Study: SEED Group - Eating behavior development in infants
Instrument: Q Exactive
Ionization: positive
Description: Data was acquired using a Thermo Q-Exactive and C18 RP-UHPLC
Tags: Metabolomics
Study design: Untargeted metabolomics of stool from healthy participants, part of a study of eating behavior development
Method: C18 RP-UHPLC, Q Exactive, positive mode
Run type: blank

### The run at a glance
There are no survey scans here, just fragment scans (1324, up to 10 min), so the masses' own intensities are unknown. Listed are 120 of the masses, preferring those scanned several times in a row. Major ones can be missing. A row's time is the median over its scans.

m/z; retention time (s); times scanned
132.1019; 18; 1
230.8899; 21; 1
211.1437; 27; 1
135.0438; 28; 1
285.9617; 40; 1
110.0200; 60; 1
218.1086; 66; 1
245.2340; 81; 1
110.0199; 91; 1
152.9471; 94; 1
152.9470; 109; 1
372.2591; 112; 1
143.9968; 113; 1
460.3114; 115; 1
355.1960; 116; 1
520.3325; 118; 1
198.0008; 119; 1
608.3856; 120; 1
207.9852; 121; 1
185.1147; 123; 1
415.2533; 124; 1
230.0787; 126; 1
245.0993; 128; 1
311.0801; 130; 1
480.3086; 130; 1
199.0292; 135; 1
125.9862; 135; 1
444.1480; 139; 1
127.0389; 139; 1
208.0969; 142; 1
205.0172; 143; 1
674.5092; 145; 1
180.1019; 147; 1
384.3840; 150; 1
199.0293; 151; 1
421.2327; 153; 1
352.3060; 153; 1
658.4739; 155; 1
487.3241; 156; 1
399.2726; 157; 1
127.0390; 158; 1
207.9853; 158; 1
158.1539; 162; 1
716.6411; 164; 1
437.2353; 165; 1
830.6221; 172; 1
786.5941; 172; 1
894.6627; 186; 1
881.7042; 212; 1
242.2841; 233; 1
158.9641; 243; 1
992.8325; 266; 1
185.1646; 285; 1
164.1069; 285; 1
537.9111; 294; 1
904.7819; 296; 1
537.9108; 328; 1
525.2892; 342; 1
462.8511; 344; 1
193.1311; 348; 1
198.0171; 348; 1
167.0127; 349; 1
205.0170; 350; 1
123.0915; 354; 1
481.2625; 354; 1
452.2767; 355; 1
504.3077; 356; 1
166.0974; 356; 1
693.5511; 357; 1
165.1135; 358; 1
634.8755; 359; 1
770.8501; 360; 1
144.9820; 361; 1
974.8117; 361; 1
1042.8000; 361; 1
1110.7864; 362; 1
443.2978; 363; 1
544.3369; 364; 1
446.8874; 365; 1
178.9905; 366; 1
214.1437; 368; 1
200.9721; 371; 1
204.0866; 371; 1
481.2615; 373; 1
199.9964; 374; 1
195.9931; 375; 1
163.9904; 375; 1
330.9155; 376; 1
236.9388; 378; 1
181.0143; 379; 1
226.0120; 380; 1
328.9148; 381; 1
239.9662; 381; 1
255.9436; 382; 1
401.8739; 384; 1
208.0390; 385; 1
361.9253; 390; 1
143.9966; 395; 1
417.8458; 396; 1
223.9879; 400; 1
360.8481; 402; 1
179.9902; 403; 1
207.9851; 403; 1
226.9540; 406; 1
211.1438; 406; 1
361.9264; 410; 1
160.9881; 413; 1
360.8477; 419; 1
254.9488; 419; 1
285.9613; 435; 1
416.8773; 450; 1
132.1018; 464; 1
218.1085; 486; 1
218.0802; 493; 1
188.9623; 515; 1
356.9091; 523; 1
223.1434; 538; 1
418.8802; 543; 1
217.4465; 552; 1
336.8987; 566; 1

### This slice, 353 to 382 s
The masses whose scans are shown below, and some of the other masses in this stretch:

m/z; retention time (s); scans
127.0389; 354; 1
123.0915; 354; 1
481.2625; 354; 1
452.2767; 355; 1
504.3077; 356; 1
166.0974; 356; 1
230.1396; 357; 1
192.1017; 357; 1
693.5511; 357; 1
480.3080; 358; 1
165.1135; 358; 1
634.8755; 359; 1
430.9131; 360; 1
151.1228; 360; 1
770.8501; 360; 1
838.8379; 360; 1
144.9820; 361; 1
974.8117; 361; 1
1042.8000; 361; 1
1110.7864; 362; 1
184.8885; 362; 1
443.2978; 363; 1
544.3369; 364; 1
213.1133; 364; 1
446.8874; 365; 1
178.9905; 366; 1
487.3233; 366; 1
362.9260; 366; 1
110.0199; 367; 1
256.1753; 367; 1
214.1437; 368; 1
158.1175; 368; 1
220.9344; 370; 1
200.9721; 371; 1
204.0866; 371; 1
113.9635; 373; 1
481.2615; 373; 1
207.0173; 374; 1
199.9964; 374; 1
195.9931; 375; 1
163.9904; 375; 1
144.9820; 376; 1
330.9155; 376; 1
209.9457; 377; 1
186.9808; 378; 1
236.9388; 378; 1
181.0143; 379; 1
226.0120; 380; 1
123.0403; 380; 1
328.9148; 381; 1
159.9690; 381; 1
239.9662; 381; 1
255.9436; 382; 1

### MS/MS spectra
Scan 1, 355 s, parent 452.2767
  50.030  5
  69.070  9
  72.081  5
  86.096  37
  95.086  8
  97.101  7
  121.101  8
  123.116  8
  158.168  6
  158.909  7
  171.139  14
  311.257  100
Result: Assigned ions: 311.257 C19H35O3+, 171.139 C10H19O2+. Fragments are those of a lysophosphatidylethanolamine. Mass fits LPE 16:1, C21H42NO7P, as [M+H]+. Double-bond position and branching are not determined.

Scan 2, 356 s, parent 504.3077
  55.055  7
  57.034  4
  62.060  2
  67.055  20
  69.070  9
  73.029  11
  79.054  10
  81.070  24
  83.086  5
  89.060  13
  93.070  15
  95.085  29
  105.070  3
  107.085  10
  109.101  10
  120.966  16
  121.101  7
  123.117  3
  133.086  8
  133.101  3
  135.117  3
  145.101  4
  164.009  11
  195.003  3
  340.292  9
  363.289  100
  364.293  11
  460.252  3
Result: Peaks explained: 363.289 C23H39O3+, 95.085 C7H11+, 93.070 C7H9+, 81.070 C6H9+, 73.029 C3H5O2+, 67.055 C5H7+. [M+H]+ of LPE 20:3, C25H46NO7P (rule-based lipid annotation). Double-bond position and branching are not determined.

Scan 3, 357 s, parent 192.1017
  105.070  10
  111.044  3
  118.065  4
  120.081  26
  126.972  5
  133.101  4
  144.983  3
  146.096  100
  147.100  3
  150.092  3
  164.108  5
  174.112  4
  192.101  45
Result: Fragment formulas: 164.108 C10H14NO+, 146.096 C10H12N+, 133.101 C10H13+, 120.081 C8H10N+, 118.065 C8H8N+, 105.070 C8H9+. Ion formula C11H14NO2+; adduct and structure open.

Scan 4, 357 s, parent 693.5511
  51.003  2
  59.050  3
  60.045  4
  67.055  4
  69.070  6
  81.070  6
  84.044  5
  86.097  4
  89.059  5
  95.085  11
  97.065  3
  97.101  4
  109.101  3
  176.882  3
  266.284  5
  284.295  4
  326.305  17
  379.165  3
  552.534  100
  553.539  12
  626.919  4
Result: Assigned product ions: 552.534 C35H70NO3+, 326.305 C20H40NO2+. Likely formula C37H77N2O7P ([M+H]+, ion C37H78N2O7P+). Class: Organic phosphoric acids and derivatives.

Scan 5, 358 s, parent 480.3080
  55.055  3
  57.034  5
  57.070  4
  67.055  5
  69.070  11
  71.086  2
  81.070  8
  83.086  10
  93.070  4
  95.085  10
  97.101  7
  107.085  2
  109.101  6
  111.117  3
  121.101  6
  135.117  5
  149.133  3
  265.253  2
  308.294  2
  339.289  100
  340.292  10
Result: Assigned product ions: 339.289 C21H39O3+, 97.101 C7H13+, 95.085 C7H11+, 83.086 C6H11+, 81.070 C6H9+, 69.070 C5H9+. Level 3: LPE 18:1 | C23H46NO7P | [M+H]+.

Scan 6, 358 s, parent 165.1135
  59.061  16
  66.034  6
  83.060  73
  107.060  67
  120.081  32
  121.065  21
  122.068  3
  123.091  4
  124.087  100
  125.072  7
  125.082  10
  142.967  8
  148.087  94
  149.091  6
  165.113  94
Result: Peaks explained: 148.087 C8H10N3+, 124.087 C6H10N3+, 83.060 C4H7N2+. Ion formula C8H13N4+; adduct and structure open.

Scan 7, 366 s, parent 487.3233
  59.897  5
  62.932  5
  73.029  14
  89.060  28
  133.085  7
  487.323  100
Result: Tentative composition C29H44NO5+. What was isolated is the M+1 isotope of that ion.

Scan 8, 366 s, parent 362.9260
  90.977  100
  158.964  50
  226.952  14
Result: Reads as salt cluster ion.

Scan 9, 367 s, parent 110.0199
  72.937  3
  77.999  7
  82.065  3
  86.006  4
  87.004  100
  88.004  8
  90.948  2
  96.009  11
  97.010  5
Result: Reads as inorganic or metal-containing ion. A better scan would help confirm this.

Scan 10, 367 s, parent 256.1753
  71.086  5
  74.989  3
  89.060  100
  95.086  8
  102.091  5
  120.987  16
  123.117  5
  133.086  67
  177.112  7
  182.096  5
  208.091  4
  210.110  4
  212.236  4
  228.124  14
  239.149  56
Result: Assigned ions: 239.149 C10H23O6+, 177.112 C8H17O4+, 133.086 C6H13O3+, 95.086 C7H11+, 89.060 C4H9O2+, 71.086 C5H11+. [M+NH4]+ of C10H22O6; probably pentaethylene glycol, OCCOCCOCCOCCOCCO or a near isomer. Class: Organooxygen compounds.
Candidates for C10H22O6 [M+NH4]+, with the chance of each: pentaethylene glycol, OCCOCCOCCOCCOCCO: 44%; not listed: 56%

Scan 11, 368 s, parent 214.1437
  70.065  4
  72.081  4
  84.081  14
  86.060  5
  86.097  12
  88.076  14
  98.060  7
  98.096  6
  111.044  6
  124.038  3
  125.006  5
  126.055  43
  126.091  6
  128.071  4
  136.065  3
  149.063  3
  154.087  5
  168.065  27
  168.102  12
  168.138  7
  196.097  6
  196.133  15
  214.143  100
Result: Ion formula C11H20NO3+; adduct and structure open.

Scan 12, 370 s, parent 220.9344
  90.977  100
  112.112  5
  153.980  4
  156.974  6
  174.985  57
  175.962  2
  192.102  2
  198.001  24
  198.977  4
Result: Reads as inorganic or metal-containing ion.

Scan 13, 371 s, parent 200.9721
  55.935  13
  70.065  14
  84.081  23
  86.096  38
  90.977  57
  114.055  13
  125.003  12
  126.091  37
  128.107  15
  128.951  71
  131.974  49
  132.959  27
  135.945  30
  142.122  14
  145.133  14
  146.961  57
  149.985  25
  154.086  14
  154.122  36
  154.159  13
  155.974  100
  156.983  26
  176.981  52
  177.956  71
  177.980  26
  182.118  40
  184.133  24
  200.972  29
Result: Reads as inorganic or metal-containing ion. A better scan would help confirm this.

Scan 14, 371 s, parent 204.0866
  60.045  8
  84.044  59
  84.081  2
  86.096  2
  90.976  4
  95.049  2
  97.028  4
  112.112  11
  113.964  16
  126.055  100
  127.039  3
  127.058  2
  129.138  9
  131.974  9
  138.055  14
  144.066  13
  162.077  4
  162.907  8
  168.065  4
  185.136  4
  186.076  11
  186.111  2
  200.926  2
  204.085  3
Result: Fragment formulas: 138.055 C7H8NO2+, 126.055 C6H8NO2+, 84.044 C4H6NO+. Ion formula C8H14NO5+; adduct and structure open.

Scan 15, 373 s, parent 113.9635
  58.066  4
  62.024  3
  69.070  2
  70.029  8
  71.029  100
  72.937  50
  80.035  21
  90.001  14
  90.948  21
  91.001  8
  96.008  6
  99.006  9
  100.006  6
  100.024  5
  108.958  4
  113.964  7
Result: No annotation.

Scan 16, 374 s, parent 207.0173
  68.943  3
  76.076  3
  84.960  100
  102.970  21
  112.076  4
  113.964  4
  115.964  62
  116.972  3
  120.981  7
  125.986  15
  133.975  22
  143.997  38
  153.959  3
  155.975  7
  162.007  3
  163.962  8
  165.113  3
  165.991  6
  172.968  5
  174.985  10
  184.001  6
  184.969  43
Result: Reads as inorganic or metal-containing ion.

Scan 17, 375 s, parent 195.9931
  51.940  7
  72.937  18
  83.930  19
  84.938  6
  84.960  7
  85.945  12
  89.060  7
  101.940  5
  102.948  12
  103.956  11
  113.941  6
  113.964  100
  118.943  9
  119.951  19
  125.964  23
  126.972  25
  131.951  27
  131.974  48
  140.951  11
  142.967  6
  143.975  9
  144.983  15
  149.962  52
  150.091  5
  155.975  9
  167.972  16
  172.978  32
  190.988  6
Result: Reads as inorganic or metal-containing ion.

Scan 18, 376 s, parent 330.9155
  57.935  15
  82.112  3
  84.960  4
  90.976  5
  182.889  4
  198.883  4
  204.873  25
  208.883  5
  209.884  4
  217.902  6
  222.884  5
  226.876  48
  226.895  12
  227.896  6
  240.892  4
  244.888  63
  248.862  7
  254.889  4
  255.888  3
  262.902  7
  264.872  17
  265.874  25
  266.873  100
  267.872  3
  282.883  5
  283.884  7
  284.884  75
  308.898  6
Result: Reads as inorganic or metal-containing ion.

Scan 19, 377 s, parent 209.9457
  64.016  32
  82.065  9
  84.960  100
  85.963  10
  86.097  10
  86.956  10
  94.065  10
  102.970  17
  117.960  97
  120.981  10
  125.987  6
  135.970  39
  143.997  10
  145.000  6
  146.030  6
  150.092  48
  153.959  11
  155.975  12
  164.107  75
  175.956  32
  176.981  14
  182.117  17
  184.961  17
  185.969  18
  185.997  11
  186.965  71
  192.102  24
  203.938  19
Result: Reads as inorganic or metal-containing ion. A better scan would help confirm this.

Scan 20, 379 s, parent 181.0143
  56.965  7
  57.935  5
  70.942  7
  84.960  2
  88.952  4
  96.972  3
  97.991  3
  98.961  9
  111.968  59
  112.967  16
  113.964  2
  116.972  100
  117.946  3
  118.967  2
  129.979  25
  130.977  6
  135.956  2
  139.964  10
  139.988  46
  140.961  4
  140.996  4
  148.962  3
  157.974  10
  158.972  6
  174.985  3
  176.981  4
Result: Reads as inorganic or metal-containing ion.

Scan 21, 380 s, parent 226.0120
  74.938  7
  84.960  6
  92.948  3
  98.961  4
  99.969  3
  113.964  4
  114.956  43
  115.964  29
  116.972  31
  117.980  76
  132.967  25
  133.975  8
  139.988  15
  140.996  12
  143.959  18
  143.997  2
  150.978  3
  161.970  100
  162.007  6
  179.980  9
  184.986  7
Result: Reads as inorganic or metal-containing ion.

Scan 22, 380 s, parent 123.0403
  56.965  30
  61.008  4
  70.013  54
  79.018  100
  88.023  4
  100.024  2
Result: Likely magnesium adduct ion: MgC4H7N2O+.

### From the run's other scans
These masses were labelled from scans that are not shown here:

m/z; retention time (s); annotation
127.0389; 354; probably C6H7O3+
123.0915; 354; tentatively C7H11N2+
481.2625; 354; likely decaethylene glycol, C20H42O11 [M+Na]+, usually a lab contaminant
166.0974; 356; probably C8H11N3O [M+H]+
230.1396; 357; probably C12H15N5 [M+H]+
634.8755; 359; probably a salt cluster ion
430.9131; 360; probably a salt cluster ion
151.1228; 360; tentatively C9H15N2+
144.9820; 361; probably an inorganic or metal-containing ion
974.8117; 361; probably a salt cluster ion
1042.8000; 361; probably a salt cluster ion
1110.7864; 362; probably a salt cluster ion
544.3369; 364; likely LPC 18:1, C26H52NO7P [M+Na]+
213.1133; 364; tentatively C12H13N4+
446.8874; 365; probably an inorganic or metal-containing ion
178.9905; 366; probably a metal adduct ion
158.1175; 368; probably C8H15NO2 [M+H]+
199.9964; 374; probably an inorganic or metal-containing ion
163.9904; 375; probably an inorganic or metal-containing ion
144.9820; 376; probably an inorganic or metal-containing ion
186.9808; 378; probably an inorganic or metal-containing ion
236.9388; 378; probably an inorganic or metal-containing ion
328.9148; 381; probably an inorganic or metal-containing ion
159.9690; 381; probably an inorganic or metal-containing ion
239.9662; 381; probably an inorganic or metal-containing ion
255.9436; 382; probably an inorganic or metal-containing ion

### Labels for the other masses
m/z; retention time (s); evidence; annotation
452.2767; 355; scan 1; LPE 16:1, C21H42NO7P [M+H]+
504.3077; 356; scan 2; LPE 20:3, C25H46NO7P [M+H]+
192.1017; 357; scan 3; C11H14NO2+
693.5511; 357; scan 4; probably C37H77N2O7P [M+H]+
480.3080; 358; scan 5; LPE 18:1, C23H46NO7P [M+H]+
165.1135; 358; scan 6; C8H13N4+
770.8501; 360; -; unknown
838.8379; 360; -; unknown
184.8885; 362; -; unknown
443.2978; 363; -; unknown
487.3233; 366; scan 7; perhaps an isotope peak of C29H44NO5+
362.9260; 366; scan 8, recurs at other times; probably a salt cluster ion (perhaps background, or a peak's tail)
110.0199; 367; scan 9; probably an inorganic or metal-containing ion
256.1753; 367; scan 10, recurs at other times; likely pentaethylene glycol or an isomer, C10H22O6 [M+NH4]+, usually a lab contaminant (perhaps background, or a peak's tail)
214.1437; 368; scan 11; C11H20NO3+
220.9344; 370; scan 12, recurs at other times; probably an inorganic or metal-containing ion (perhaps background, or a peak's tail)
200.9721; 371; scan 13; probably an inorganic or metal-containing ion
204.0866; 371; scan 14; C8H14NO5+
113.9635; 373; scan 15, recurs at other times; unknown (perhaps background, or a peak's tail)
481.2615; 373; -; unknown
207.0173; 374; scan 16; probably an inorganic or metal-containing ion
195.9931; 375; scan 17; probably an inorganic or metal-containing ion
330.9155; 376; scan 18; probably an inorganic or metal-containing ion
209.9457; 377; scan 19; probably an inorganic or metal-containing ion
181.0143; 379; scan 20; probably an inorganic or metal-containing ion
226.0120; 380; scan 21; probably an inorganic or metal-containing ion
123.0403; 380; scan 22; probably a magnesium adduct ion